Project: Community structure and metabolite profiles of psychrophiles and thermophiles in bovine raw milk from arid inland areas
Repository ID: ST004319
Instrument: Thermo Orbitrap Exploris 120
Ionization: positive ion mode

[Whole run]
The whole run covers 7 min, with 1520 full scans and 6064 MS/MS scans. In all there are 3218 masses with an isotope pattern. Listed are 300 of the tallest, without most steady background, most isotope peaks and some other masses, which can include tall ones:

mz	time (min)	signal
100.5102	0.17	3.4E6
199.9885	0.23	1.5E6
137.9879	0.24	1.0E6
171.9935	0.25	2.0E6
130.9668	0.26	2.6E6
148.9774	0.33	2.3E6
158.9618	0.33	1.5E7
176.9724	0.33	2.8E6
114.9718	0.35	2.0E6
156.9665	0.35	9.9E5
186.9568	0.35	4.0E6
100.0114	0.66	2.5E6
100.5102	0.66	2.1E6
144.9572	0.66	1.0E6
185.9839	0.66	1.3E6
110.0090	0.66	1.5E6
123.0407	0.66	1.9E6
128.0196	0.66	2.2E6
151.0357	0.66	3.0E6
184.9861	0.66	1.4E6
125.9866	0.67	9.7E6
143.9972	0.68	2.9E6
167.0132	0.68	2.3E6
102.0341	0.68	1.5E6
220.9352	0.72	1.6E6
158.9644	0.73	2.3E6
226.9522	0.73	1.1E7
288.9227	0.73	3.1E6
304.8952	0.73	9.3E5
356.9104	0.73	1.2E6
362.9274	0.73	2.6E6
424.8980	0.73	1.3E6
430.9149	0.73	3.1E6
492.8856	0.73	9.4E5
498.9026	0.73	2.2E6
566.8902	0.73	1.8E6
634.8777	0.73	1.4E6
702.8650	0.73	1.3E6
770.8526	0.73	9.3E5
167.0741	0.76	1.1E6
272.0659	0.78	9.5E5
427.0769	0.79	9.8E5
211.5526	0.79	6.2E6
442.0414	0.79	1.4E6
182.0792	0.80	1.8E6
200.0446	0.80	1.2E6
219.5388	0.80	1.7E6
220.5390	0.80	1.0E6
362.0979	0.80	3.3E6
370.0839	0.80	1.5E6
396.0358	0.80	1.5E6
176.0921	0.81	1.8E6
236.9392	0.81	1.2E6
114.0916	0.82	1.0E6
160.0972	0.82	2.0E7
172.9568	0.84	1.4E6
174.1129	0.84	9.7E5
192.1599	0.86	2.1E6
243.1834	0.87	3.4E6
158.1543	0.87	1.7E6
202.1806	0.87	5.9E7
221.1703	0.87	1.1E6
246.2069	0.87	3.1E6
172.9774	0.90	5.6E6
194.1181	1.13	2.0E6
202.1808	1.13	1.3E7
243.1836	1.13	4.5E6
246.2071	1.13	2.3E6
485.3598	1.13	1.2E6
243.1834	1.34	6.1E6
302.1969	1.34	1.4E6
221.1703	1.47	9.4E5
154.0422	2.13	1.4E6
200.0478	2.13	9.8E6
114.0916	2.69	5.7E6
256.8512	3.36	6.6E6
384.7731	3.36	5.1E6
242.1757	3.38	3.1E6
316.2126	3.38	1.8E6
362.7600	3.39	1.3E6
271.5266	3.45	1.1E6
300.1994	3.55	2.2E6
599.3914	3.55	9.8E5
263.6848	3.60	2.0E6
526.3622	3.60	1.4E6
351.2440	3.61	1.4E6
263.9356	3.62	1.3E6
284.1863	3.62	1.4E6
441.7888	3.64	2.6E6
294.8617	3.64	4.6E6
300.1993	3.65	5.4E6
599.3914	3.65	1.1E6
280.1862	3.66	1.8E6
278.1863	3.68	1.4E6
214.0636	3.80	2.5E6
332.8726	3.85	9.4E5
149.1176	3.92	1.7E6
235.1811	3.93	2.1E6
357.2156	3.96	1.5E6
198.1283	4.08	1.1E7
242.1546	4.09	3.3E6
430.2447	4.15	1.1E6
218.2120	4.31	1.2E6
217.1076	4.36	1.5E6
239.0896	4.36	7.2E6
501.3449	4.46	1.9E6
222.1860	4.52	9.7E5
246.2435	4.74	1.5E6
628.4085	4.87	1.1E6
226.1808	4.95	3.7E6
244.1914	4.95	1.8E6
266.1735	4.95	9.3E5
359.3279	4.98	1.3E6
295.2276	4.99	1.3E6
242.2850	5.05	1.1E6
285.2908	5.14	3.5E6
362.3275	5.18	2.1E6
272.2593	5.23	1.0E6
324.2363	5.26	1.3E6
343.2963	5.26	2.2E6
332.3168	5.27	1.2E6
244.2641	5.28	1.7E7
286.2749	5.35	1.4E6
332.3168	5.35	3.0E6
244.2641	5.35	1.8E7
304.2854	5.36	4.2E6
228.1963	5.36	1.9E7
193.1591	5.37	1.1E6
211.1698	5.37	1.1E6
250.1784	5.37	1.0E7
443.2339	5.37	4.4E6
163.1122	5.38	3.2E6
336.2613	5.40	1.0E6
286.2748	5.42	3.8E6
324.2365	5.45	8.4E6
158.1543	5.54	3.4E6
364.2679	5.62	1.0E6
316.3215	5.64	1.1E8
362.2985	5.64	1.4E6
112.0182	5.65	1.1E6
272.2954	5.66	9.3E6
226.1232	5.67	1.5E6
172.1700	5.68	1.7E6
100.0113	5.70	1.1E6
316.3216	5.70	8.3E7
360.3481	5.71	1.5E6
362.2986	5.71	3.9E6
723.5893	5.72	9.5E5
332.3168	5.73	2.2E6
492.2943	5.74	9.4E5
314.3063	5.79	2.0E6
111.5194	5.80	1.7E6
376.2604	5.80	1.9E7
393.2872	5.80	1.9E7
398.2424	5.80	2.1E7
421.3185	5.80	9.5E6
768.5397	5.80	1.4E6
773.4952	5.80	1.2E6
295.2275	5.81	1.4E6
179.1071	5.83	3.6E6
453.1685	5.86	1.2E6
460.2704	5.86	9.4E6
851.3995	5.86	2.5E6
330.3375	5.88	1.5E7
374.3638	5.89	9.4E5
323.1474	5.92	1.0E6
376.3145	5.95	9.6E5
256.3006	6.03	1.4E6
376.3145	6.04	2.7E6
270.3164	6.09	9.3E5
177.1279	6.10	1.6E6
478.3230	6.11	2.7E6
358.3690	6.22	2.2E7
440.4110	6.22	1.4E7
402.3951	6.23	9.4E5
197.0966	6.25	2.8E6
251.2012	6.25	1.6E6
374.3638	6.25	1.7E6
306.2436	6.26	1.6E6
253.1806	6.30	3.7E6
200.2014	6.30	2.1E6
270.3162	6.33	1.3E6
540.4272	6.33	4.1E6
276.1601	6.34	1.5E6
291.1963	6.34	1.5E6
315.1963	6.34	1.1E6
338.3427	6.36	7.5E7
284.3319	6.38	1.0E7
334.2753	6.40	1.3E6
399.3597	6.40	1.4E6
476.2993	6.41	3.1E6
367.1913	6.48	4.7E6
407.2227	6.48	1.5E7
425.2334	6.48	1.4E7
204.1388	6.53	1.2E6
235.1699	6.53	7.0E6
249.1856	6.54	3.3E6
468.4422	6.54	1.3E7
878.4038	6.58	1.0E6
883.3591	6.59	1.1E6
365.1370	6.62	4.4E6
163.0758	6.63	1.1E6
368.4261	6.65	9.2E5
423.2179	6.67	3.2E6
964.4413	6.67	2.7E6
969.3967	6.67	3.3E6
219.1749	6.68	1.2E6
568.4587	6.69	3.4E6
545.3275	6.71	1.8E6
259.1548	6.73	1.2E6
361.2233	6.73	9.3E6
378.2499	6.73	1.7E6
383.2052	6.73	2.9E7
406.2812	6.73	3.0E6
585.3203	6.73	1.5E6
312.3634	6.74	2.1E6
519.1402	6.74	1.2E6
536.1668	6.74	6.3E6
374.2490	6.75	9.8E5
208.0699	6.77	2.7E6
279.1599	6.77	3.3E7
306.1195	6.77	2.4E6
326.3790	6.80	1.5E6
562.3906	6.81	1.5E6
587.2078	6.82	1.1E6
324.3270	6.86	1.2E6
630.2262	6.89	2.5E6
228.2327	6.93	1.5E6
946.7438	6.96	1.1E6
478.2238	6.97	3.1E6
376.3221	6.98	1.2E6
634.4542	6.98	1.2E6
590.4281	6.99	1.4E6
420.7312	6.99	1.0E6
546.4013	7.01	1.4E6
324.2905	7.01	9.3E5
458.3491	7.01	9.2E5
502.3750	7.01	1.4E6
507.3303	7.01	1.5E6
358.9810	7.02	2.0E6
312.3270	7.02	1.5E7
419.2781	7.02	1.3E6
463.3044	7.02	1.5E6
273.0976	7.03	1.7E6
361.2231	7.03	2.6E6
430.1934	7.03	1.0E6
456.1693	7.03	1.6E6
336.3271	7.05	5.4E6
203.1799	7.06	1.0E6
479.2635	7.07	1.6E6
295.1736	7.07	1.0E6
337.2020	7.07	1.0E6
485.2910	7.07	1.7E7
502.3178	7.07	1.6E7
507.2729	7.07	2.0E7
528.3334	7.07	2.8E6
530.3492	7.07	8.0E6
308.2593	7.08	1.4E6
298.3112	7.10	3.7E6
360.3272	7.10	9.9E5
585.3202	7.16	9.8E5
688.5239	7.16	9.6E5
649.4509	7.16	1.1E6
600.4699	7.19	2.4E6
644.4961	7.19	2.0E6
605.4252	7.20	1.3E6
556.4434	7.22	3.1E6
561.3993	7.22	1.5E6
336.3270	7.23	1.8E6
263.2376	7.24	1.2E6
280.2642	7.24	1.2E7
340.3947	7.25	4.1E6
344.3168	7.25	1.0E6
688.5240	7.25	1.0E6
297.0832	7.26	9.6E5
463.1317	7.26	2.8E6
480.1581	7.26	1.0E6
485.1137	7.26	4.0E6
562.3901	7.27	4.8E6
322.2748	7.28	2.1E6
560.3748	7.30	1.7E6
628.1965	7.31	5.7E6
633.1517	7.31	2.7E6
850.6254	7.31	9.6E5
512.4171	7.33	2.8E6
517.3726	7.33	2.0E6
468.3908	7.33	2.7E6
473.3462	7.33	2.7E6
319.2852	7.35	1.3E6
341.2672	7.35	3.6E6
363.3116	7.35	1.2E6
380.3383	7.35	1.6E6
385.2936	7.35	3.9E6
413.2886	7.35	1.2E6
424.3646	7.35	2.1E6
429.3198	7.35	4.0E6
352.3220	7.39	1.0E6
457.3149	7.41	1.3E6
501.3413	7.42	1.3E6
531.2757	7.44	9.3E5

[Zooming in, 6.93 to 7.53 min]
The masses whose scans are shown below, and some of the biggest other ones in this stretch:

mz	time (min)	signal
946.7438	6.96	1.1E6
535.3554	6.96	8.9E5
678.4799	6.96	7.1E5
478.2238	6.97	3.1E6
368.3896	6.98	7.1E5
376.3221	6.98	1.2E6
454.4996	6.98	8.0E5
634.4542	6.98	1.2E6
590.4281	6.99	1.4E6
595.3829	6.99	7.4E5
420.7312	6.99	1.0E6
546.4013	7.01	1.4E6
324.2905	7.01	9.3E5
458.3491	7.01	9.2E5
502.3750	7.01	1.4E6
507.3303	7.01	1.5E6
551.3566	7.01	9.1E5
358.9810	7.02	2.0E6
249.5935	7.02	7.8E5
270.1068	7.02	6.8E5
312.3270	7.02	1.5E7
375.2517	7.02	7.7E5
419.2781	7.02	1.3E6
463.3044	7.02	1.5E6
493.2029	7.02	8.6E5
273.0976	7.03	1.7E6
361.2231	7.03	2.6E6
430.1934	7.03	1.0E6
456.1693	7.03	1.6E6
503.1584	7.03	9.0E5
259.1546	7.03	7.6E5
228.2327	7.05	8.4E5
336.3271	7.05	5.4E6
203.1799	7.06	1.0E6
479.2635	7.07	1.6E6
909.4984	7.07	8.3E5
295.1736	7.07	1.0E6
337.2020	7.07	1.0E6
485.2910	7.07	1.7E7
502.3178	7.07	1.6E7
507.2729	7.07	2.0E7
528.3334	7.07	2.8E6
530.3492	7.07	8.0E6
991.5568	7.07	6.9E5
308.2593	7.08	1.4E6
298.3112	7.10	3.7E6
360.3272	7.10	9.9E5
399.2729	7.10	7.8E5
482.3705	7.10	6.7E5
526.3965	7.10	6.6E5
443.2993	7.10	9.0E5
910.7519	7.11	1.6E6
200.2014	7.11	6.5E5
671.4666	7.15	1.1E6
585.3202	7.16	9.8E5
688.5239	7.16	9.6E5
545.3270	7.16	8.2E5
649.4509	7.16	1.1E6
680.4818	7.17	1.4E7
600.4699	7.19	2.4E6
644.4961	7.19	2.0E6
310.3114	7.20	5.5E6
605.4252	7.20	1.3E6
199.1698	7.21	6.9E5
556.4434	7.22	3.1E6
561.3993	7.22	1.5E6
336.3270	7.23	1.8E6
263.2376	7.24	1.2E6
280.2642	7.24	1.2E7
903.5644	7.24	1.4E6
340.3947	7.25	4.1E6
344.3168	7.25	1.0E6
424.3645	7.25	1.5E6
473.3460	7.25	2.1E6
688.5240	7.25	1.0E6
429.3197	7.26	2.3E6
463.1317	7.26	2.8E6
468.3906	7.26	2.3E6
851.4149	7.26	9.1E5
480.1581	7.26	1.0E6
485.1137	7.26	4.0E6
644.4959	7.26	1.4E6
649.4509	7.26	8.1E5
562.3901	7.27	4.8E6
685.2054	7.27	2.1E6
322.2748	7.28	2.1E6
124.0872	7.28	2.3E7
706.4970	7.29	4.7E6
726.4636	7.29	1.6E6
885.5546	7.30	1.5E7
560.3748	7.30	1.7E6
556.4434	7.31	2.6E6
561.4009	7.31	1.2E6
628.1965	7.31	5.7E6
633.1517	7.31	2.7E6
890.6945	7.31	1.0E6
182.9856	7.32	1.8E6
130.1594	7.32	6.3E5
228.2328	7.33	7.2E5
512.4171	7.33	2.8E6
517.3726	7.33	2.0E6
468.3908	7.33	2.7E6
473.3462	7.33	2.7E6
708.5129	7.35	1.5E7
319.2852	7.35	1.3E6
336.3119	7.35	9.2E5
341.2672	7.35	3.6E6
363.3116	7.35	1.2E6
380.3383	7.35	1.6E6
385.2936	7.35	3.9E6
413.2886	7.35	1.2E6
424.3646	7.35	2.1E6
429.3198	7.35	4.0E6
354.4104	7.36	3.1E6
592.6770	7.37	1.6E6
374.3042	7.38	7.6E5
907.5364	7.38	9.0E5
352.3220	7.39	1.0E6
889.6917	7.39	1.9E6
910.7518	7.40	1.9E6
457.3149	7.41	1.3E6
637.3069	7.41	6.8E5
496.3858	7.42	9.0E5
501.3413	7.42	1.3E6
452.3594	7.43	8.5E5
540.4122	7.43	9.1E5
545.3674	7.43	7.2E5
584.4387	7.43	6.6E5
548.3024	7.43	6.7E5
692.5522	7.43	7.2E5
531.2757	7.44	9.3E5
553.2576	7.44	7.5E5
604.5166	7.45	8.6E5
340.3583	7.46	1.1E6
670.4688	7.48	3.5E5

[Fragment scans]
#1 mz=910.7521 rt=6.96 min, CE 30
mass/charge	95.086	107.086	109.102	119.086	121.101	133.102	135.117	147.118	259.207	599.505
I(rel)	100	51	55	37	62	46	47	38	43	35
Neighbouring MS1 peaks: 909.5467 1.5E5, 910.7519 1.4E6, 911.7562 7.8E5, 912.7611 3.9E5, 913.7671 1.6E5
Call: Ion formula probably C57H100NO7+.
Fragment ions:
- 599.505 C39H67O4+
- 259.207 C18H27O+
- 147.118 C11H15+
- 135.117 C10H15+
- 133.102 C10H13+
- 121.101 C9H13+
- 119.086 C9H11+
- 109.102 C8H13+
- 107.086 C8H11+
- 95.086 C7H11+

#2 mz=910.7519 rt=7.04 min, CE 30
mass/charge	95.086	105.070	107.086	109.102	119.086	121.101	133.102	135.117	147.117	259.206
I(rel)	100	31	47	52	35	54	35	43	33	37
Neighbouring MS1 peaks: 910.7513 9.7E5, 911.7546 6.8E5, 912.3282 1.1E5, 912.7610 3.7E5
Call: Composition C57H100NO7+; not identified further. Confidence 0.97. Class: Glycerolipids.
Fragment ions:
- 259.206 C18H27O+
- 147.117 C11H15+
- 135.117 C10H15+
- 133.102 C10H13+
- 121.101 C9H13+
- 119.086 C9H11+
- 109.102 C8H13+
- 107.086 C8H11+
- 105.070 C8H9+
- 95.086 C7H11+

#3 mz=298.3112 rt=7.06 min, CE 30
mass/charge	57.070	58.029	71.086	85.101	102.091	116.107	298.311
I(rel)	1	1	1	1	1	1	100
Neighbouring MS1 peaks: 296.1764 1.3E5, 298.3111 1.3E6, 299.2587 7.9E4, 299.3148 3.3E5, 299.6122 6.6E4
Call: C19H40NO+; most likely C19H39NO as [M+H]+. No structure assigned. Confidence 0.98. Class: Fatty Acyls.
Possible structures for C19H39NO [M+H]+ (probability):
- N-methyloctadecanamide, CCCCCCCCCCCCCCCCCC(=O)NC 49%
- nonadecanamide, CCCCCCCCCCCCCCCCCCC(N)=O 7%
- something else 44%
Fragment ions:
- 298.311 precursor
- 116.107 C6H14NO+
- 102.091 C5H12NO+
- 85.101 C6H13+
- 71.086 C5H11+
- 58.029 C2H4NO+
- 57.070 C4H9+

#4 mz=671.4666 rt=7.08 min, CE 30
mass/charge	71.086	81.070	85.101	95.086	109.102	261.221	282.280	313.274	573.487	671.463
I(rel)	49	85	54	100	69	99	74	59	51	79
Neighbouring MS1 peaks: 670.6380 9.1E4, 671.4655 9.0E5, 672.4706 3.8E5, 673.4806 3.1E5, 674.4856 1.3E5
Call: C37H68O8P+; most likely C37H67O8P as [M+H]+. No structure assigned. Confidence 0.97. Class: Glycerophospholipids.
Fragment ions:
- 671.463 precursor
- 313.274 C19H37O3+
- 261.221 C18H29O+
- 109.102 C8H13+
- 95.086 C7H11+
- 85.101 C6H13+
- 81.070 C6H9+
- 71.086 C5H11+

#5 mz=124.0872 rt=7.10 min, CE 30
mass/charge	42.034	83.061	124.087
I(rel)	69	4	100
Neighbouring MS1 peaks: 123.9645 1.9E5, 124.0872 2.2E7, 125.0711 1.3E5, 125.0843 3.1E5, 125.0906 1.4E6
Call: C6H10N3+; most likely C6H9N3 as [M+H]+. No structure assigned. Confidence 0.92.
Possible structures for C6H9N3 [M+H]+ (probability):
- 2,4,6-trimethyl-1,3,5-triazine, Cc1nc(C)nc(C)n1 43%
- 3,3'-Iminobispropanenitrile, N#CCCNCCC#N 10%
- 2,5-dimethylpyrimidin-4-amine, Cc1ncc(C)c(N)n1 3%
- something else 44%
Fragment ions:
- 124.087 precursor
- 83.061 C4H7N2+
- 42.034 C2H4N+

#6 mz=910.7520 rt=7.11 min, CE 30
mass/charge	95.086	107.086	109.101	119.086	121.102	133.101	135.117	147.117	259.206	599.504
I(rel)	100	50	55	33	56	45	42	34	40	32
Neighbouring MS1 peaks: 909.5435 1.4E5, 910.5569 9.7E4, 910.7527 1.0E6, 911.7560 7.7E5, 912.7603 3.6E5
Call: Composition C57H100NO7+; not identified further. Confidence 0.97. Class: Glycerolipids.
Fragment ions:
- 599.504 C39H67O4+
- 259.206 C18H27O+
- 147.117 C11H15+
- 135.117 C10H15+
- 133.101 C10H13+
- 121.102 C9H13+
- 119.086 C9H11+
- 109.101 C8H13+
- 107.086 C8H11+
- 95.086 C7H11+

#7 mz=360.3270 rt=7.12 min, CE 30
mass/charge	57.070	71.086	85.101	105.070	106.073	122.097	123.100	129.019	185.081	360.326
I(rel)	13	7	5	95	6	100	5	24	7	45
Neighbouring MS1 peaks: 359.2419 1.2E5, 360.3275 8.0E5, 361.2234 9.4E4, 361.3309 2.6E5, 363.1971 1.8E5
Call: C24H42NO+; most likely C24H41NO as [M+H]+. No structure assigned. Confidence 0.97. Class: Fatty Acyls.
Fragment ions:
- 360.326 precursor
- 122.097 C8H12N+
- 105.070 C8H9+
- 85.101 C6H13+
- 71.086 C5H11+
- 57.070 C4H9+

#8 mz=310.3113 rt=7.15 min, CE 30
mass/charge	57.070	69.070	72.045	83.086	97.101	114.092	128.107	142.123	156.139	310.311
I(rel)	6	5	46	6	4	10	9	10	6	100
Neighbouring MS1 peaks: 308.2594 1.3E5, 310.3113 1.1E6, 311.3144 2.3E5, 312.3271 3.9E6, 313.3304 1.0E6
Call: Composition C20H40NO+; not identified further. Confidence 1.00. Class: Fatty Acyls.
Fragment ions:
- 310.311 precursor
- 156.139 C9H18NO+
- 142.123 C8H16NO+
- 128.107 C7H14NO+
- 114.092 C6H12NO+
- 97.101 C7H13+
- 83.086 C6H11+
- 72.045 C3H6NO+
- 69.070 C5H9+
- 57.070 C4H9+

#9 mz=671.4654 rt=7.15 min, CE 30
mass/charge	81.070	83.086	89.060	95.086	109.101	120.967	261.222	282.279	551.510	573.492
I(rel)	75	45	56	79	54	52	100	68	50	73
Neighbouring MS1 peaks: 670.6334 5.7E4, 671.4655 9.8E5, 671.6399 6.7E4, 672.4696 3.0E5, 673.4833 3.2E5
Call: C37H68O8P+; most likely C37H67O8P as [M+H]+. No structure assigned. Confidence 0.97. Class: Glycerophospholipids.
Fragment ions:
- 261.222 C18H29O+
- 109.101 C8H13+
- 95.086 C7H11+
- 83.086 C6H11+
- 81.070 C6H9+

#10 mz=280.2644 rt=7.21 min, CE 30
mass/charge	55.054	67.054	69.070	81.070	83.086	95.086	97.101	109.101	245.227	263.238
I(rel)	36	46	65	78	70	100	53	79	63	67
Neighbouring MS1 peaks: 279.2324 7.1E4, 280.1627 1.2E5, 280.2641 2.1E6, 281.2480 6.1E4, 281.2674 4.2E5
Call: Tentatively the lipid FA 18:2 amide (C18H33NO, [M+H]+). Confidence 0.66.
Fragment ions:
- 263.238 C18H31O+
- 245.227 C18H29+
- 109.101 C8H13+
- 97.101 C7H13+
- 95.086 C7H11+
- 83.086 C6H11+
- 81.070 C6H9+
- 69.070 C5H9+
- 67.054 C5H7+
- 55.054 C4H7+

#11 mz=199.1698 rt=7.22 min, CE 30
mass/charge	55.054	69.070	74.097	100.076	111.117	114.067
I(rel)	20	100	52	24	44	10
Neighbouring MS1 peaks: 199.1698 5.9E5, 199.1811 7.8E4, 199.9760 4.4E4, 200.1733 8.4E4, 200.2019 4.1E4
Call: C12H23O2+; most likely C12H22O2 as [M+H]+. No structure assigned. Confidence 0.87.
Fragment ions:
- 111.117 C8H15+
- 69.070 C5H9+
- 55.054 C4H7+

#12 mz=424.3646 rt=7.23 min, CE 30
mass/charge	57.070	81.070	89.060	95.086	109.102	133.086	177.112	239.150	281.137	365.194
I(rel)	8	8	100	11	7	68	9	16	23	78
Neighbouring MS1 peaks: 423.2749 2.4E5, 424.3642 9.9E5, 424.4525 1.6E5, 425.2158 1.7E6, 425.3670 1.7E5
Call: Tentatively Laureth-5, CCCCCCCCCCCCOCCOCCOCCOCCOCCO or a related isomer (C22H46O6, [M+NH4]+). The call may need more than this one scan. Confidence 0.51.
Possible structures for C22H46O6 [M+NH4]+ (probability):
- Laureth-5, CCCCCCCCCCCCOCCOCCOCCOCCOCCO 18%
- CCCCCCCCCCC(C)OCCOCCOCCOCCOCCO 14%
- CCCCCCCCCC(CC)OCCOCCOCCOCCOCCO 7%
- something else 61%
Fragment ions:
- 239.150 C10H23O6+
- 109.102 C8H13+
- 95.086 C7H11+
- 81.070 C6H9+
- 57.070 C4H9+

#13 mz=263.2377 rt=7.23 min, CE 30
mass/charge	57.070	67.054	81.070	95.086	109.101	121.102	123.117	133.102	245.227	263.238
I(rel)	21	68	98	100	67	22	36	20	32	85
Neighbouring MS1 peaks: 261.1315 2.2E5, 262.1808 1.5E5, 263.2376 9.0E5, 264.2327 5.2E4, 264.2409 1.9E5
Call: Elutes with scan 10, and together they fit one molecule, C18H33NO, as [M+H]+ there and [M+H-NH3]+ here. The ion is then C18H31O+.
Fragment ions:
- 263.238 precursor
- 245.227 C18H29+
- 133.102 C10H13+
- 123.117 C9H15+
- 121.102 C9H13+
- 109.101 C8H13+
- 95.086 C7H11+
- 81.070 C6H9+
- 67.054 C5H7+
- 57.070 C4H9+

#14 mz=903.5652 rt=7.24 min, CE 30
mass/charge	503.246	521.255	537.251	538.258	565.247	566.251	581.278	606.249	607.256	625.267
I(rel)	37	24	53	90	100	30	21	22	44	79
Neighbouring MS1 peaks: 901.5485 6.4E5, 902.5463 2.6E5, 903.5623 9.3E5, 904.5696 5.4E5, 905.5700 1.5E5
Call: Tentatively C=Cc1c(C)c2cc3nc(c4c5nc(cc6[nH]c(cc1[nH]2)c(C)c6CC)C(C)=C5C(=O)OC4(O)C(=O)OC)C(CCC(=O)OCC=C(C)CCCC(C)CCCC(C)CCCC(C)C)C3C or a related isomer (C55H74N4O7, [M+H]+). Confidence 0.60. Class: Tetrapyrroles and derivatives.
Fragment ions:
- 625.267 C35H37N4O7+
- 607.256 C35H35N4O6+
- 606.249 C37H36NO7+
- 581.278 C34H37N4O5+
- 538.258 C32H34N4O4+•
- 537.251 C32H33N4O4+

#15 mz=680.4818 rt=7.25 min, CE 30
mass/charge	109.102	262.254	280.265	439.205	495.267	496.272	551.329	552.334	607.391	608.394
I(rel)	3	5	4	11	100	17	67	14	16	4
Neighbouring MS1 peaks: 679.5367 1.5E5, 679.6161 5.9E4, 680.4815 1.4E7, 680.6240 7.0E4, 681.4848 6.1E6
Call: [M+NH4]+ of C42H63O4P; best candidate, uncertain: Tris(2,4-di-tert-butylphenyl)phosphate, CC(C)(C)c1ccc(OP(=O)(Oc2ccc(C(C)(C)C)cc2C(C)(C)C)Oc2ccc(C(C)(C)C)cc2C(C)(C)C)c(C(C)(C)C)c1. Confidence 0.61. Class: Organic phosphoric acids and derivatives.
Possible structures for C42H63O4P [M+NH4]+ (probability):
- Tris(2,4-di-tert-butylphenyl)phosphate, CC(C)(C)c1ccc(OP(=O)(Oc2ccc(C(C)(C)C)cc2C(C)(C)C)Oc2ccc(C(C)(C)C)cc2C(C)(C)C)c(C(C)(C)C)c1 61%
- something else 39%
Fragment ions:
- 551.329 C34H48O4P+
- 495.267 C30H40O4P+
- 439.205 C26H32O4P+
- 262.254 C18H32N+

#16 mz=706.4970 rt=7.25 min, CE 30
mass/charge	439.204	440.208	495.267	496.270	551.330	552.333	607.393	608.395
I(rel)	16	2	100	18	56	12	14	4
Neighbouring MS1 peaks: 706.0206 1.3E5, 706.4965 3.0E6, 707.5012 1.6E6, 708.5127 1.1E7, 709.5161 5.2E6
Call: Candidate ion formulas, none certain: C44H69NO4P+ 0.19.

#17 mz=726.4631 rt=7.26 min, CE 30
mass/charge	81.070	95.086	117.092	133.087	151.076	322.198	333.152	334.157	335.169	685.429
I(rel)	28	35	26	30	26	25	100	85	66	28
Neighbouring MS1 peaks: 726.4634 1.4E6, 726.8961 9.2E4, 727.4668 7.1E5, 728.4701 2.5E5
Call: Fragments with one fitting formula: 151.076 C9H11O2+, 133.087 C6H13O3+, 95.086 C7H11+, 81.070 C6H9+.

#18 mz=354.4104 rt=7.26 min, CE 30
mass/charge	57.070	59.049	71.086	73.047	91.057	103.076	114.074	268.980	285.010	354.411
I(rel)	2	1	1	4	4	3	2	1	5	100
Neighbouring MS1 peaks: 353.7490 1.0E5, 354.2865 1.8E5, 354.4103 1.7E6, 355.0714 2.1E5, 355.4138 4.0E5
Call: Likely siloxane background ion. Confidence 0.95.

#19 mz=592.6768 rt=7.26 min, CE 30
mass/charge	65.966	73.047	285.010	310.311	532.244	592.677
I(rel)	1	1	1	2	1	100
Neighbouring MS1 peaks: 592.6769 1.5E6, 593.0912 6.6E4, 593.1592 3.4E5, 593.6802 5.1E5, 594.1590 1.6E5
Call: Likely siloxane background ion. This scan alone may not settle the call. Confidence 0.93.

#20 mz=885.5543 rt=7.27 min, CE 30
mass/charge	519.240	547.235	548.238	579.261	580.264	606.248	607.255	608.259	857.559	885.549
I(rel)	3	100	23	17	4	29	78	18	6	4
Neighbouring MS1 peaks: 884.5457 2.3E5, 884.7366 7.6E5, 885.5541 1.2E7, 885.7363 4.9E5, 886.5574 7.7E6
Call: Tentatively Pheophytin-b, C=Cc1c(C)c2cc3nc(c4c5[nH]c(cc6nc(cc1[nH]2)C(C=O)=C6CC)c(C)c5C(=O)C4C(=O)OC)C(CCC(=O)OCC=C(C)CCCC(C)CCCC(C)CCCC(C)C)C3C or a related isomer (C55H72N4O6, [M+H]+). Confidence 0.65. Class: Tetrapyrroles and derivatives.
Fragment ions:
- 885.549 precursor
- 857.559 C54H73N4O5+
- 607.255 C35H35N4O6+
- 606.248 C35H34N4O6+•
- 579.261 C34H35N4O5+
- 547.235 C33H31N4O4+

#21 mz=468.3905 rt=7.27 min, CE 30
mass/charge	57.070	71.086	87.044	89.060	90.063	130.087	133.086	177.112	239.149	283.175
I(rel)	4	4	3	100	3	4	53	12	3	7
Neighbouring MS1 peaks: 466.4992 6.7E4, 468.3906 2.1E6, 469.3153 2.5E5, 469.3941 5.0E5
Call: C24H54NO7+; most likely C24H50O7 as [M+NH4]+. No structure assigned. Confidence 0.88. Class: Organooxygen compounds.
Possible structures for C24H50O7 [M+NH4]+ (probability):
- Hexaethylene glycol monododecyl ether, CCCCCCCCCCCCOCCOCCOCCOCCOCCOCCO 15%
- CCCCCCCCCCC(C)OCCOCCOCCOCCOCCOCCO (in silico) 5%
- CCCCCCCC(CCCC)OCCOCCOCCOCCOCCOCCO 4%
- something else 76%
Fragment ions:
- 283.175 C12H27O7+

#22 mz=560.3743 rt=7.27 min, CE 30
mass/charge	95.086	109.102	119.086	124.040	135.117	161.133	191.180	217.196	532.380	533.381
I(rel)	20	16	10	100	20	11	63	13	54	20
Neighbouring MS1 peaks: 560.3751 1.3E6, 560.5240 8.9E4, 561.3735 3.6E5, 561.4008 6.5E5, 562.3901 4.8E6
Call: Candidate ion formulas, none certain: C36H50NO4+ 0.65. Under C36H50NO4+: assigned ions: 532.380 C35H50NO3+, 217.196 C16H25+, 191.180 C14H23+, 161.133 C12H17+, 135.117 C10H15+, 124.040 C6H6NO2+, 119.086 C9H11+, 109.102 C8H13+, 95.086 C7H11+. Precursor loses CO to 532.380.

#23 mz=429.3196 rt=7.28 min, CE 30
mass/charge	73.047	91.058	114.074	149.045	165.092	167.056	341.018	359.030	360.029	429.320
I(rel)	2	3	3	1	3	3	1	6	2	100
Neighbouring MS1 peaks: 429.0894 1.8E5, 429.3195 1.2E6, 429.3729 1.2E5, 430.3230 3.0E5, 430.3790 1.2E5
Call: Appears at about the same time as scan 12, and the two masses fit one molecule, C22H46O6, as [M+NH4]+ there and [M+Na]+ here. The ion is then C22H46NaO6+.

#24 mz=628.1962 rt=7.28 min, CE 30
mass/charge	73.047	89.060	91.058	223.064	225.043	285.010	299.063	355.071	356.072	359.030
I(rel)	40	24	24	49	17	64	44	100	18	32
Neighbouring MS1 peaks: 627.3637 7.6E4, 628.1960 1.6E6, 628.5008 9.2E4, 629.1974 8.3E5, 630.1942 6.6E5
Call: Fragments with one fitting formula: 89.060 C4H9O2+.

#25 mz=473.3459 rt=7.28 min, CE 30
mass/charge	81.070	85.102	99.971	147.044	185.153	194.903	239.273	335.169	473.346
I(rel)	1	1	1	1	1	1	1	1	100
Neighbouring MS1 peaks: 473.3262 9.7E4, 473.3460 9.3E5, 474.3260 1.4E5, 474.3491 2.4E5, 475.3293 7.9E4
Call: Elutes with scan 21, and the two masses fit one molecule, C24H50O7, as [M+NH4]+ there and [M+Na]+ here. So this ion is probably C24H50NaO7+.

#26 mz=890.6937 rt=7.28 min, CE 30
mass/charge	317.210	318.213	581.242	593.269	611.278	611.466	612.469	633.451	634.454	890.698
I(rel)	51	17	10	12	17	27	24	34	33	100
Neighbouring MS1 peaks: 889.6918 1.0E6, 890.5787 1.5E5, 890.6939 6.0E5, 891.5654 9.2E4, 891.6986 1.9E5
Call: Composition C55H94NaO7+; not identified further. What was isolated is the M+1 isotope of that ion.

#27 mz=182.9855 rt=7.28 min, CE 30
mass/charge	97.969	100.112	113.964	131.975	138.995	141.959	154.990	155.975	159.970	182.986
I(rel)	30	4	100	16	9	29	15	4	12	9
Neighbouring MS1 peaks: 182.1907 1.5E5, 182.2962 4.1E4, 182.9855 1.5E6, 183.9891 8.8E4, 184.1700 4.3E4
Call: Likely inorganic or metal-containing ion. Confidence 0.80.

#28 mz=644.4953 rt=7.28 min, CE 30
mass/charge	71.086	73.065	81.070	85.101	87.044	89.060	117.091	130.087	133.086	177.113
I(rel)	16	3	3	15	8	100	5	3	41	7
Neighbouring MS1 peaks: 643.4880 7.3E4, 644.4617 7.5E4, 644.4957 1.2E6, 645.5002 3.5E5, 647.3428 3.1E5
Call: Tentatively CCCCCCCCCCCCOCCOCCOCCOCCOCCOCCOCCOCCOCCOCCO or a related isomer (C32H66O11, [M+NH4]+). Confidence 0.52. Class: Organooxygen compounds.
Fragment ions:
- 177.113 C8H17O4+
- 133.086 C6H13O3+
- 117.091 C6H13O2+
- 89.060 C4H9O2+
- 87.044 C4H7O2+
- 85.101 C6H13+
- 71.086 C5H11+

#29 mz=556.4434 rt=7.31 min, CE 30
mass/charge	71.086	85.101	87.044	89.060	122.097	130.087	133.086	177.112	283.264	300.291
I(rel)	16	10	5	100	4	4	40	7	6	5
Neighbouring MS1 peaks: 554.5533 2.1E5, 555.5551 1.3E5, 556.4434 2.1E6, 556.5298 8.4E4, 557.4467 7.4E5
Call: Likely Octaethylene glycol monododecyl ether, CCCCCCCCCCCCOCCOCCOCCOCCOCCOCCOCCOCCO or a close isomer (C28H58O9, [M+NH4]+). Confidence 0.73. Class: Organooxygen compounds.
Fragment ions:
- 300.291 C18H38NO2+
- 283.264 C18H35O2+
- 177.112 C8H17O4+
- 133.086 C6H13O3+
- 89.060 C4H9O2+
- 87.044 C4H7O2+
- 85.101 C6H13+
- 71.086 C5H11+

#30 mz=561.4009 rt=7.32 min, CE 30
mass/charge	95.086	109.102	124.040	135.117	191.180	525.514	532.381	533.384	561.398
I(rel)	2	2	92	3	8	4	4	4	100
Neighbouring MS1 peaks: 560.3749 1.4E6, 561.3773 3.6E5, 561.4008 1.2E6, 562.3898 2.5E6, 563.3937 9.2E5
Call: Appears at about the same time as scan 29, and the two masses fit one molecule, C28H58O9, as [M+NH4]+ there and [M+Na]+ here. That would make the ion C28H58NaO9+.

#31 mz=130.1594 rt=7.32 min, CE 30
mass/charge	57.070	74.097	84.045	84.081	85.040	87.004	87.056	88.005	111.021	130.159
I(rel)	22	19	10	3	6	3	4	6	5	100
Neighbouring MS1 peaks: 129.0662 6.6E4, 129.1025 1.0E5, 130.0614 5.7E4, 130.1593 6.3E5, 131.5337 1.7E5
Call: Composition C8H20N+; not identified further.

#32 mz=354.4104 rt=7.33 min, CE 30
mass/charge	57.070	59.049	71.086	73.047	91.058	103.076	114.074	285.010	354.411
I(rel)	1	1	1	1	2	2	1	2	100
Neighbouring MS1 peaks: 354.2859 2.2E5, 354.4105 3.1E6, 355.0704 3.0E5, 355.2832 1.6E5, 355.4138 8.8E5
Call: Likely siloxane background ion. Confidence 0.95.

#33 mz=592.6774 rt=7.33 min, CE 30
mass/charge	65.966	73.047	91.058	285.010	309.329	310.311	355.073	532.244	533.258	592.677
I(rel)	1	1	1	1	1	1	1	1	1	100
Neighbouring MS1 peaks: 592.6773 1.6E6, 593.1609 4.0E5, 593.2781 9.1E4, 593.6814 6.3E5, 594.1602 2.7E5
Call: Likely siloxane background ion. This scan alone may not settle the call. Confidence 0.93.

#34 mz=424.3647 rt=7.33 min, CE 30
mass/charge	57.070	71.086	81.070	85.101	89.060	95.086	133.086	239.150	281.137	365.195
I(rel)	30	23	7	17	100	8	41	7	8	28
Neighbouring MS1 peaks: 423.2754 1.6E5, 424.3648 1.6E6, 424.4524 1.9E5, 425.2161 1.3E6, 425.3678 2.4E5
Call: Tentatively Laureth-5, CCCCCCCCCCCCOCCOCCOCCOCCOCCO or a related isomer (C22H46O6, [M+NH4]+). Confidence 0.66. Class: Organooxygen compounds.
Fragment ions:
- 239.150 C10H23O6+
- 95.086 C7H11+
- 85.101 C6H13+
- 81.070 C6H9+
- 71.086 C5H11+
- 57.070 C4H9+

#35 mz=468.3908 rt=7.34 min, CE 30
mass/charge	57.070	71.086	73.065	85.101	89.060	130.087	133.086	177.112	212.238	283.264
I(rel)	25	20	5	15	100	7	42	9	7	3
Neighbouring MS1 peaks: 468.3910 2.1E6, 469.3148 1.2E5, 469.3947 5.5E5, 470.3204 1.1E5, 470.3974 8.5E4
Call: Tentatively Hexaethylene glycol monododecyl ether, CCCCCCCCCCCCOCCOCCOCCOCCOCCOCCO or a related isomer (C24H50O7, [M+NH4]+). Confidence 0.56. Class: Organooxygen compounds.
Fragment ions:
- 212.238 C14H30N+
- 85.101 C6H13+
- 73.065 C4H9O+
- 71.086 C5H11+
- 57.070 C4H9+

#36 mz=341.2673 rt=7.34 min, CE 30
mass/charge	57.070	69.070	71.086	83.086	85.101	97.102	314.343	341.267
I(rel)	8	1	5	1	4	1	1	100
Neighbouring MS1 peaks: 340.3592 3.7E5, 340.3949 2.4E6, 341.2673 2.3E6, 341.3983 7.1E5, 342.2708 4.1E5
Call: Ion formula probably C18H38NaO4+. Confidence 0.68.
Possible structures for C18H38O4 [M+Na]+ (probability):
- Triethylene Glycol Monododecyl Ether, CCCCCCCCCCCCOCCOCCOCCO 19%
- 1-O-(2R-hydroxy-pentadecyl)-glycerol, CCCCCCCCCCCCCC(O)COCC(O)CO 4%
- something else 77%
Fragment ions:
- 341.267 precursor
- 97.102 C7H13+
- 85.101 C6H13+
- 83.086 C6H11+
- 71.086 C5H11+
- 69.070 C5H9+
- 57.070 C4H9+

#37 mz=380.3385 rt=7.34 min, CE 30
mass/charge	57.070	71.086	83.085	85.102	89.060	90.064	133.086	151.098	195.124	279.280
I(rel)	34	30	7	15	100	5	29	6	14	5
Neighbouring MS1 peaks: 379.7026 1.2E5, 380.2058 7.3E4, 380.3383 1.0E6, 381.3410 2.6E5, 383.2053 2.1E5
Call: Likely 3,6,9,12-Tetraoxatetracosan-1-ol, CCCCCCCCCCCCOCCOCCOCCOCCO or a close isomer (C20H42O5, [M+NH4]+). Confidence 0.80. Class: Organooxygen compounds.
Fragment ions:
- 195.124 C8H19O5+
- 151.098 C6H15O4+
- 85.102 C6H13+
- 83.085 C6H11+
- 71.086 C5H11+
- 57.070 C4H9+

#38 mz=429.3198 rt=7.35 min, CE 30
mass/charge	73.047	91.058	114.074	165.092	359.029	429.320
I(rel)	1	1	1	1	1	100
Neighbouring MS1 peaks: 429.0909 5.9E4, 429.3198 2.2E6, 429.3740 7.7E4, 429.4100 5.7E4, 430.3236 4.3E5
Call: Appears at about the same time as scan 34, and together they fit one molecule, C22H46O6, as [M+NH4]+ there and [M+Na]+ here. The ion is then C22H46NaO6+.

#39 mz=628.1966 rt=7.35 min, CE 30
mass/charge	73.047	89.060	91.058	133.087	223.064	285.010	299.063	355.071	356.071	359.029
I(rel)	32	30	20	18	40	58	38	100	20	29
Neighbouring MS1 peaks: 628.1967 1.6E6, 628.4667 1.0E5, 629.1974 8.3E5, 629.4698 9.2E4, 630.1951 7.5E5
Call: Likely siloxane background ion. Confidence 0.95.

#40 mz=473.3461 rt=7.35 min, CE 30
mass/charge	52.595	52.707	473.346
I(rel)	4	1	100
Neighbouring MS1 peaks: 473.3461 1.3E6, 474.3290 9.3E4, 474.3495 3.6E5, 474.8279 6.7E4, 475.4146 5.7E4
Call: Comes out with scan 35, and together they fit one molecule, C24H50O7, as [M+NH4]+ there and [M+Na]+ here. That would make the ion C24H50NaO7+.

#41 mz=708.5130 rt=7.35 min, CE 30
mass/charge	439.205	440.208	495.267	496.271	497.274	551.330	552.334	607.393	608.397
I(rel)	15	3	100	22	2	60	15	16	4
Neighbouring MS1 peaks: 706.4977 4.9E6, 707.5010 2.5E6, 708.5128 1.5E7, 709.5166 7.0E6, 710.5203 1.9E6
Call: Candidate ion formulas, none certain: C44H71NO4P+ 0.32.

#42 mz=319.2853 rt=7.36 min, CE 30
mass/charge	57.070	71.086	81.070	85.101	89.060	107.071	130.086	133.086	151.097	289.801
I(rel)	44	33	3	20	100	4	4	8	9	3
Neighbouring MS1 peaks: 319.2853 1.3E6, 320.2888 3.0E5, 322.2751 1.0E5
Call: Comes out with scan 36, and the two masses fit one molecule, C18H38O4, as [M+Na]+ there and [M+H]+ here. Putatively Triethylene Glycol Monododecyl Ether (C18H38O4, [M+H]+): CCCCCCCCCCCCOCCOCCOCCO The spectrum does not place double bonds or branches.
Fragment ions:
- 151.097 C6H15O4+
- 107.071 C4H11O3+
- 85.101 C6H13+
- 71.086 C5H11+
- 57.070 C4H9+

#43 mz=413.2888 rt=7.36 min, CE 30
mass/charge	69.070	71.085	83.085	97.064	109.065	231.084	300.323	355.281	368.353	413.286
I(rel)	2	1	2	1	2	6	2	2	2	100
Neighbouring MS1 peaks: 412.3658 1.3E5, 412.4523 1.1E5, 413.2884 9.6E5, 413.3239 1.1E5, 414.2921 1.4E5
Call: Fragments with one fitting formula: 109.065 C7H9O+, 83.085 C6H11+, 71.085 C5H11+, 69.070 C5H9+.

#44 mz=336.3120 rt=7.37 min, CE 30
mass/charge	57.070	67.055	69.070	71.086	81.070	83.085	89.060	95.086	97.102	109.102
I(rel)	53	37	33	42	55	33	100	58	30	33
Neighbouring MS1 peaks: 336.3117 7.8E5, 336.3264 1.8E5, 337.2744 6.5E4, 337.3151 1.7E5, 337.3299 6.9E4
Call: Appears at about the same time as scan 42, and the two masses fit one molecule, C18H38O4, as [M+H]+ there and [M+NH4]+ here. Tentatively Triethylene Glycol Monododecyl Ether, CCCCCCCCCCCCOCCOCCOCCO or a related isomer (C18H38O4, [M+NH4]+). Another ion of the same compound would help confirm this. Confidence 0.68.
Fragment ions:
- 109.102 C8H13+
- 97.102 C7H13+
- 95.086 C7H11+
- 83.085 C6H11+
- 81.070 C6H9+
- 71.086 C5H11+
- 69.070 C5H9+
- 67.055 C5H7+
- 57.070 C4H9+

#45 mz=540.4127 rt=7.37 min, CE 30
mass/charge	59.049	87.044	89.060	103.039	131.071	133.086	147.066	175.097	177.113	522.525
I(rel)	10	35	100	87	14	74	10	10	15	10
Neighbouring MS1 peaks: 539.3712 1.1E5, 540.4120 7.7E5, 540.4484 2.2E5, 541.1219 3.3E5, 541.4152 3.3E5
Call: C27H58NO9+; most likely C27H54O9 as [M+NH4]+. No structure assigned. Confidence 0.93. Class: Carboxylic acids and derivatives.
Possible structures for C27H54O9 [M+NH4]+ (probability):
- CCCCCCCCCCCCCOCCOCCOCCOCCOCCOCCOCC(=O)O 13%
- something else 87%
Fragment ions:
- 177.113 C8H17O4+
- 175.097 C8H15O4+
- 147.066 C6H11O4+
- 133.086 C6H13O3+
- 131.071 C6H11O3+
- 103.039 C4H7O3+
- 89.060 C4H9O2+
- 87.044 C4H7O2+
- 59.049 C3H7O+

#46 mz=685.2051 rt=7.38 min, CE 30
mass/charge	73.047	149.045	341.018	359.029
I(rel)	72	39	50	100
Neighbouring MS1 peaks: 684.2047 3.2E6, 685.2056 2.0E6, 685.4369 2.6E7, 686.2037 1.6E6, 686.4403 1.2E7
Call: Likely siloxane background ion. This scan alone may not settle the call. Confidence 0.93. The spectrum may be mixed.

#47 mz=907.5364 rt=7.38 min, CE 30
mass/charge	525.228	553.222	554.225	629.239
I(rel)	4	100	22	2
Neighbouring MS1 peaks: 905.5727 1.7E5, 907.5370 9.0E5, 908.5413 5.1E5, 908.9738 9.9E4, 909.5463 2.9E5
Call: Ion formula probably C55H72N4NaO6+. Confidence 0.51.
Possible structures for C55H72N4O6 [M+Na]+ (probability):
- Pheophytin-b, C=Cc1c(C)c2cc3nc(c4c5[nH]c(cc6nc(cc1[nH]2)C(C=O)=C6CC)c(C)c5C(=O)C4C(=O)OC)C(CCC(=O)OCC=C(C)CCCC(C)CCCC(C)CCCC(C)C)C3C 13%
- something else 87%
Fragment ions:
- 553.222 C33H30N4NaO3+

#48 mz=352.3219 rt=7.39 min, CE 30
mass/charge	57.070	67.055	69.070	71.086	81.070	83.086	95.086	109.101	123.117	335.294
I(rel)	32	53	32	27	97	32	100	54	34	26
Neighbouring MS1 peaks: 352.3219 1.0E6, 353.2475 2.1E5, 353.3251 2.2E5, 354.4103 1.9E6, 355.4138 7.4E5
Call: Composition C22H42NO2+; not identified further. Confidence 1.00.
Fragment ions:
- 335.294 C22H39O2+
- 123.117 C9H15+
- 109.101 C8H13+
- 95.086 C7H11+
- 83.086 C6H11+
- 81.070 C6H9+
- 71.086 C5H11+
- 69.070 C5H9+
- 67.055 C5H7+
- 57.070 C4H9+

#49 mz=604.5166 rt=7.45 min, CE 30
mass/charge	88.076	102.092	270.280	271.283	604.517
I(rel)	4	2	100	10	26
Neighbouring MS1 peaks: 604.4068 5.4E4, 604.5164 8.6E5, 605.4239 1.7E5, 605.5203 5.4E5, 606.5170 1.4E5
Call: Level 4: C34H69NO7 | [M+H]+.
Fragment ions:
- 604.517 precursor
- 270.280 C17H36NO+
- 88.076 C4H10NO+

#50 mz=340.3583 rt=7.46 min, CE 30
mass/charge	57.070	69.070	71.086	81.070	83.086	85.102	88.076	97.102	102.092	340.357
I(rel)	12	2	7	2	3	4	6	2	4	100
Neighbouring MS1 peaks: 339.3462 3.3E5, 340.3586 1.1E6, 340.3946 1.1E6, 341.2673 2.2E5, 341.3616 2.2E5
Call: C22H46NO+; most likely C22H45NO as [M+H]+. No structure assigned. Confidence 0.79.
Possible structures for C22H45NO [M+H]+ (probability):
- Docosanamide, CCCCCCCCCCCCCCCCCCCCCC(N)=O 34%
- something else 66%
Fragment ions:
- 340.357 precursor
- 102.092 C5H12NO+
- 97.102 C7H13+
- 88.076 C4H10NO+
- 85.102 C6H13+
- 83.086 C6H11+
- 81.070 C6H9+
- 71.086 C5H11+
- 69.070 C5H9+
- 57.070 C4H9+

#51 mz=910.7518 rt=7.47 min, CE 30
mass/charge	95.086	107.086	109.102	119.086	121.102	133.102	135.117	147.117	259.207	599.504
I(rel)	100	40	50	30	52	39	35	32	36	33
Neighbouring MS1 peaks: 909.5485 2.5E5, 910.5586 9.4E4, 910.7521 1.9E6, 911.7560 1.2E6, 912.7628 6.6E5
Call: Ion formula probably C57H100NO7+.
Fragment ions:
- 599.504 C39H67O4+
- 259.207 C18H27O+
- 147.117 C11H15+
- 135.117 C10H15+
- 133.102 C10H13+
- 121.102 C9H13+
- 119.086 C9H11+
- 109.102 C8H13+
- 107.086 C8H11+
- 95.086 C7H11+

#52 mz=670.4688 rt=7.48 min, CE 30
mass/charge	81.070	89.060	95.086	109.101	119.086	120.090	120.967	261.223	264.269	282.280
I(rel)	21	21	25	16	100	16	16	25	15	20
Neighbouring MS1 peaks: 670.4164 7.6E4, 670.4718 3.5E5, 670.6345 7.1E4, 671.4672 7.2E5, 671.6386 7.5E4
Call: Fragments with one fitting formula: 119.086 C9H11+, 109.101 C8H13+, 95.086 C7H11+, 89.060 C4H9O2+, 81.070 C6H9+.

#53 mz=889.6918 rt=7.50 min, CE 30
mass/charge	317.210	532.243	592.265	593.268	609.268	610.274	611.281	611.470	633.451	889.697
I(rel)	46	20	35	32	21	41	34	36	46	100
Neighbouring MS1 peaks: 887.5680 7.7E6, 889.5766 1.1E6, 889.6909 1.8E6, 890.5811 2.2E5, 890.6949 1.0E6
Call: Ion formula probably C55H94NaO7+.

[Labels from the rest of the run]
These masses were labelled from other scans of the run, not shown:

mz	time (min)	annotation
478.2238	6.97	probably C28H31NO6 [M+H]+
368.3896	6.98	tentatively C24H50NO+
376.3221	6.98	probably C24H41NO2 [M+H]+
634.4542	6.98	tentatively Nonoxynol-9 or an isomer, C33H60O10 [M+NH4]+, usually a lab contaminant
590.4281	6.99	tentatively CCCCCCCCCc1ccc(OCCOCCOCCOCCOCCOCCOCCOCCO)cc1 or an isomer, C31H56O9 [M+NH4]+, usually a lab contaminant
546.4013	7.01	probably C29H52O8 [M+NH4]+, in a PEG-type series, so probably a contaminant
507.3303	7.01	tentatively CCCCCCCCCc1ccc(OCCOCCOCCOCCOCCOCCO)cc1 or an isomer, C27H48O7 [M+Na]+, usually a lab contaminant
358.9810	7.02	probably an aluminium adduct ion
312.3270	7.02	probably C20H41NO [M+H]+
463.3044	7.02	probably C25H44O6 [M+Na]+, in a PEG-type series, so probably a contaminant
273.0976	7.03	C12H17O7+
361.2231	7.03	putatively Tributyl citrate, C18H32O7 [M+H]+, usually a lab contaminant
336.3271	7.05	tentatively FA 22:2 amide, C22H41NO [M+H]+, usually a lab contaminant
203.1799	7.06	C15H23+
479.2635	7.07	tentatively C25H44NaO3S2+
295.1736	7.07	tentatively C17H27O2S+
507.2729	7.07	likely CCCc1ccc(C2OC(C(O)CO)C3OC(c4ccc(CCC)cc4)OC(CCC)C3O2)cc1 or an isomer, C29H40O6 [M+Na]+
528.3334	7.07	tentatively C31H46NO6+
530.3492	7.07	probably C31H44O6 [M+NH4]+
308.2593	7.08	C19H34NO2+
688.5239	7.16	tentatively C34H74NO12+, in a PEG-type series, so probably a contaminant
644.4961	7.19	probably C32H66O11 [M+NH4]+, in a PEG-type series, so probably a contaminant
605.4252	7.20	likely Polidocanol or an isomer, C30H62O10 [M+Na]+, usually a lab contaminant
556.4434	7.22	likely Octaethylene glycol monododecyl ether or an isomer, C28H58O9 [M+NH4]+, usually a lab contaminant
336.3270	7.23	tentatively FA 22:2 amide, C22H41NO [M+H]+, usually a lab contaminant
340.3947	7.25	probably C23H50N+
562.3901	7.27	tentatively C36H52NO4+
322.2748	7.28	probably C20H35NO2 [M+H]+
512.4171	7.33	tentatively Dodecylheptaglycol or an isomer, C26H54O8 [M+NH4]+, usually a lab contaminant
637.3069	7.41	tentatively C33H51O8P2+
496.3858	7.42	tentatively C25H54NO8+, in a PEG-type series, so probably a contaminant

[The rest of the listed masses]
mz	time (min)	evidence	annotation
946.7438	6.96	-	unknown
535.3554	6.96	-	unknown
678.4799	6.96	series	probably a PEG-type polymer or detergent, one of a series with steps of C2H4O
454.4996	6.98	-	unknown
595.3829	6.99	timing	probably [M+Na]+ of the molecule that gives 590.4281 (tentatively CCCCCCCCCc1ccc(OCCOCCOCCOCCOCCOCCOCCOCCO)cc1 or an isomer), usually a lab contaminant
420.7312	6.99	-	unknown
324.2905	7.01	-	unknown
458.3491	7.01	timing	probably [M+NH4]+ of the molecule that gives 463.3044 (C25H44O6), in a PEG-type series, so probably a contaminant
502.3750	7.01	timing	probably [M+NH4]+ of the molecule that gives 507.3303 (tentatively CCCCCCCCCc1ccc(OCCOCCOCCOCCOCCOCCO)cc1 or an isomer), usually a lab contaminant
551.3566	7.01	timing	probably [M+Na]+ of the molecule that gives 546.4013 (C29H52O8), in a PEG-type series, so probably a contaminant
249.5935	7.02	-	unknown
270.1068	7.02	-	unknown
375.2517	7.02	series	probably a PEG-type polymer or detergent, one of a series with steps of C2H4O
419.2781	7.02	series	probably a PEG-type polymer or detergent, one of a series with steps of C2H4O
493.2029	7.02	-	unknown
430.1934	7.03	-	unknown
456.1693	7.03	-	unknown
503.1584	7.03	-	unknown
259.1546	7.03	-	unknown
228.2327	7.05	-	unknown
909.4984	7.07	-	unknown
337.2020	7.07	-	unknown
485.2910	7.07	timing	probably [M+H]+ of the molecule that gives 507.2729 (C29H40O6)
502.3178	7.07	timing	probably [M+NH4]+ of the molecule that gives 507.2729 (C29H40O6)
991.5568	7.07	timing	probably [2M+Na]+ of the molecule that gives 507.2729 (C29H40O6)
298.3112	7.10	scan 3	probably C19H39NO [M+H]+
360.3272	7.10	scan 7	probably C24H41NO [M+H]+
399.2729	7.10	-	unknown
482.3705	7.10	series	probably a PEG-type polymer or detergent, one of a series with steps of C2H4O
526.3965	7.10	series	probably a PEG-type polymer or detergent, one of a series with steps of C2H4O
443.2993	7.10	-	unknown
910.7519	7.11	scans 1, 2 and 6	tentatively C57H100NO7+
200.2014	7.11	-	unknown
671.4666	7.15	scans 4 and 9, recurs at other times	probably C37H67O8P [M+H]+ (perhaps background, or a peak's tail)
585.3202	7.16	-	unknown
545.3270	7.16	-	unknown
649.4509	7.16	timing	probably [M+Na]+ of the molecule that gives 644.4961 (C32H66O11), in a PEG-type series, so probably a contaminant
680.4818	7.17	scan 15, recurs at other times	tentatively Tris(2,4-di-tert-butylphenyl)phosphate, C42H63O4P [M+NH4]+, usually a lab contaminant (perhaps background, or a peak's tail)
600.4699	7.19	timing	probably [M+NH4]+ of the molecule that gives 605.4252 (likely Polidocanol or an isomer), usually a lab contaminant
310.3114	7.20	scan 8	C20H40NO+
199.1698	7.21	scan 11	probably C12H22O2 [M+H]+
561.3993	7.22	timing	probably [M+Na]+ of the molecule that gives 556.4434 (likely Octaethylene glycol monododecyl ether or an isomer), usually a lab contaminant
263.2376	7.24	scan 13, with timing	probably [M+H-NH3]+ of the molecule that gives 280.2642 (tentatively FA 18:2 amide)
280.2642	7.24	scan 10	tentatively FA 18:2 amide, C18H33NO [M+H]+
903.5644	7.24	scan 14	tentatively C=Cc1c(C)c2cc3nc(c4c5nc(cc6[nH]c(cc1[nH]2)c(C)c6CC)C(C)=C5C(=O)OC4(O)C(=O)OC)C(CCC(=O)OCC=C(C)CCCC(C)CCCC(C)CCCC(C)C)C3C or an isomer, C55H74N4O7 [M+H]+
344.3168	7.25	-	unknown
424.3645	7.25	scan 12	tentatively Laureth-5 or an isomer, C22H46O6 [M+NH4]+, usually a lab contaminant
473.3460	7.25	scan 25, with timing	probably [M+Na]+ of the molecule that gives 468.3906 (C24H50O7)
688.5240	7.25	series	probably a PEG-type polymer or detergent, one of a series with steps of C2H4O
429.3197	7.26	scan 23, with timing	probably [M+Na]+ of the molecule that gives 424.3645 (tentatively Laureth-5 or an isomer), usually a lab contaminant
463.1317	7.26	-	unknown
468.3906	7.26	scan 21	probably C24H50O7 [M+NH4]+
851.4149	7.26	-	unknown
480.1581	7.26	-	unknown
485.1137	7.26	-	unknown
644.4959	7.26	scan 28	tentatively CCCCCCCCCCCCOCCOCCOCCOCCOCCOCCOCCOCCOCCOCCO or an isomer, C32H66O11 [M+NH4]+, usually a lab contaminant
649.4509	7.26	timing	probably [M+Na]+ of the molecule that gives 644.4959 (tentatively CCCCCCCCCCCCOCCOCCOCCOCCOCCOCCOCCOCCOCCOCCO or an isomer), usually a lab contaminant
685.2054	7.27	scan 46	probably a siloxane background ion
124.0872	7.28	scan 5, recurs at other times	probably C6H9N3 [M+H]+ (perhaps background, or a peak's tail)
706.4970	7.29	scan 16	unknown
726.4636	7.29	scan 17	unknown
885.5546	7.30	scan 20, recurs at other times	tentatively Pheophytin-b or an isomer, C55H72N4O6 [M+H]+ (perhaps background, or a peak's tail)
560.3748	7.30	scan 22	unknown
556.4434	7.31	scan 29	likely Octaethylene glycol monododecyl ether or an isomer, C28H58O9 [M+NH4]+, usually a lab contaminant
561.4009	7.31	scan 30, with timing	probably [M+Na]+ of the molecule that gives 556.4434 (likely Octaethylene glycol monododecyl ether or an isomer), usually a lab contaminant
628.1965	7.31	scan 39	probably a siloxane background ion
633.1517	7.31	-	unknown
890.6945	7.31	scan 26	perhaps an isotope peak of C55H94NaO7+
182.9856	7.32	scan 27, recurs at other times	probably an inorganic or metal-containing ion (perhaps background, or a peak's tail)
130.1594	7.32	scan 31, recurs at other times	probably C8H20N+ (perhaps background, or a peak's tail)
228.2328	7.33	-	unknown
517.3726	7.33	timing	probably [M+Na]+ of the molecule that gives 512.4171 (tentatively Dodecylheptaglycol or an isomer), usually a lab contaminant
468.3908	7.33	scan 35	tentatively Hexaethylene glycol monododecyl ether or an isomer, C24H50O7 [M+NH4]+, usually a lab contaminant
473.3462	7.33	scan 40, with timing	probably [M+Na]+ of the molecule that gives 468.3908 (tentatively Hexaethylene glycol monododecyl ether or an isomer), usually a lab contaminant
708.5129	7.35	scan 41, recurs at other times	unknown (perhaps background, or a peak's tail)
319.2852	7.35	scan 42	putatively Triethylene Glycol Monododecyl Ether or an isomer, C18H38O4 [M+H]+, usually a lab contaminant
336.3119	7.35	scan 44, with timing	probably [M+NH4]+ of the molecule that gives 319.2852 (putatively Triethylene Glycol Monododecyl Ether or an isomer), usually a lab contaminant
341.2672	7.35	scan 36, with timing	probably [M+Na]+ of the molecule that gives 319.2852 (putatively Triethylene Glycol Monododecyl Ether or an isomer), usually a lab contaminant
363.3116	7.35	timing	probably [M+H]+ of the molecule that gives 380.3383 (likely 3,6,9,12-Tetraoxatetracosan-1-ol or an isomer), usually a lab contaminant
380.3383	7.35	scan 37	likely 3,6,9,12-Tetraoxatetracosan-1-ol or an isomer, C20H42O5 [M+NH4]+, usually a lab contaminant
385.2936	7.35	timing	probably [M+Na]+ of the molecule that gives 380.3383 (likely 3,6,9,12-Tetraoxatetracosan-1-ol or an isomer), usually a lab contaminant
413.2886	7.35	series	probably a PEG-type polymer or detergent, one of a series with steps of C2H4O
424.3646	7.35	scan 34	tentatively Laureth-5 or an isomer, C22H46O6 [M+NH4]+, usually a lab contaminant
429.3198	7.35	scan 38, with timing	probably [M+Na]+ of the molecule that gives 424.3646 (tentatively Laureth-5 or an isomer), usually a lab contaminant
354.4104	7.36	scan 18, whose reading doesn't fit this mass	unknown
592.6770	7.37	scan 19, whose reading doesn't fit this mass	unknown
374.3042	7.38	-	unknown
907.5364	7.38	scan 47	tentatively C55H72N4NaO6+
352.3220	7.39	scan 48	C22H42NO2+
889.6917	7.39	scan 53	tentatively C55H94NaO7+
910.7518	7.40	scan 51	tentatively C57H100NO7+
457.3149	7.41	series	probably a PEG-type polymer or detergent, one of a series with steps of C2H4O
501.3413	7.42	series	probably a PEG-type polymer or detergent, one of a series with steps of C2H4O
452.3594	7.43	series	probably a PEG-type polymer or detergent, one of a series with steps of C2H4O
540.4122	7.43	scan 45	probably C27H54O9 [M+NH4]+, in a PEG-type series, so probably a contaminant
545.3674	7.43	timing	probably [M+Na]+ of the molecule that gives 540.4122 (C27H54O9), in a PEG-type series, so probably a contaminant
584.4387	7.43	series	probably a PEG-type polymer or detergent, one of a series with steps of C2H4O
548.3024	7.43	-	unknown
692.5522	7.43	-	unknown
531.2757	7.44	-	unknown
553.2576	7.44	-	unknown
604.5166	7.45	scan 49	probably C34H69NO7 [M+H]+
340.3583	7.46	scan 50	probably C22H45NO [M+H]+
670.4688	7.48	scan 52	unknown

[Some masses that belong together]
- At 6.99 min, 2 masses probably come from one molecule, tentatively CCCCCCCCCc1ccc(OCCOCCOCCOCCOCCOCCOCCOCCO)cc1 or an isomer (C31H56O9), usually a lab contaminant: 590.4281 [M+NH4]+ and 595.3829 [M+Na]+.
- At 7.01 min, 2 masses probably come from one molecule, C29H52O8, in a PEG-type series, so probably a contaminant: 546.4013 [M+NH4]+ and 551.3566 [M+Na]+.
- At 7.01 min, 2 masses probably come from one molecule, tentatively CCCCCCCCCc1ccc(OCCOCCOCCOCCOCCOCCO)cc1 or an isomer (C27H48O7), usually a lab contaminant: 507.3303 [M+Na]+ and 502.3750 [M+NH4]+.
- At 7.02 min, 2 masses probably come from one molecule, C25H44O6, in a PEG-type series, so probably a contaminant: 463.3044 [M+Na]+ and 458.3491 [M+NH4]+.
- At 7.07 min, 4 masses probably come from one molecule, likely CCCc1ccc(C2OC(C(O)CO)C3OC(c4ccc(CCC)cc4)OC(CCC)C3O2)cc1 or an isomer (C29H40O6): 507.2729 [M+Na]+, 485.2910 [M+H]+, 502.3178 [M+NH4]+ and 991.5568 [2M+Na]+.
- At 7.19 min, 2 masses probably come from one molecule, C32H66O11, in a PEG-type series, so probably a contaminant: 644.4961 [M+NH4]+ and 649.4509 [M+Na]+.
- At 7.20 min, 2 masses probably come from one molecule, likely Polidocanol or an isomer (C30H62O10), usually a lab contaminant: 605.4252 [M+Na]+ and 600.4699 [M+NH4]+.
- At 7.22 min, 2 masses probably come from one molecule, likely Octaethylene glycol monododecyl ether or an isomer (C28H58O9), usually a lab contaminant: 556.4434 [M+NH4]+ and 561.3993 [M+Na]+.
- At 7.24 min, 2 masses probably come from one molecule, tentatively FA 18:2 amide (C18H33NO): 280.2642 [M+H]+ and 263.2376 [M+H-NH3]+.
- At 7.25 min, 2 masses probably come from one molecule, tentatively Laureth-5 or an isomer (C22H46O6), usually a lab contaminant: 424.3645 [M+NH4]+ and 429.3197 [M+Na]+.
- At 7.26 min, 2 masses probably come from one molecule, C24H50O7: 468.3906 [M+NH4]+ and 473.3460 [M+Na]+.
- At 7.26 min, 2 masses probably come from one molecule, tentatively CCCCCCCCCCCCOCCOCCOCCOCCOCCOCCOCCOCCOCCOCCO or an isomer (C32H66O11), usually a lab contaminant: 644.4959 [M+NH4]+ and 649.4509 [M+Na]+.
- At 7.31 min, 2 masses probably come from one molecule, likely Octaethylene glycol monododecyl ether or an isomer (C28H58O9), usually a lab contaminant: 556.4434 [M+NH4]+ and 561.4009 [M+Na]+.
- At 7.33 min, 2 masses probably come from one molecule, tentatively Dodecylheptaglycol or an isomer (C26H54O8), usually a lab contaminant: 512.4171 [M+NH4]+ and 517.3726 [M+Na]+.
- At 7.33 min, 2 masses probably come from one molecule, tentatively Hexaethylene glycol monododecyl ether or an isomer (C24H50O7), usually a lab contaminant: 468.3908 [M+NH4]+ and 473.3462 [M+Na]+.
- At 7.35 min, 3 masses probably come from one molecule, likely 3,6,9,12-Tetraoxatetracosan-1-ol or an isomer (C20H42O5), usually a lab contaminant: 380.3383 [M+NH4]+, 363.3116 [M+H]+ and 385.2936 [M+Na]+.
- At 7.35 min, 3 masses probably come from one molecule, putatively Triethylene Glycol Monododecyl Ether or an isomer (C18H38O4), usually a lab contaminant: 319.2852 [M+H]+, 341.2672 [M+Na]+ and 336.3119 [M+NH4]+.
- At 7.35 min, 2 masses probably come from one molecule, tentatively Laureth-5 or an isomer (C22H46O6), usually a lab contaminant: 424.3646 [M+NH4]+ and 429.3198 [M+Na]+.
- At 7.43 min, 2 masses probably come from one molecule, C27H54O9, in a PEG-type series, so probably a contaminant: 540.4122 [M+NH4]+ and 545.3674 [M+Na]+.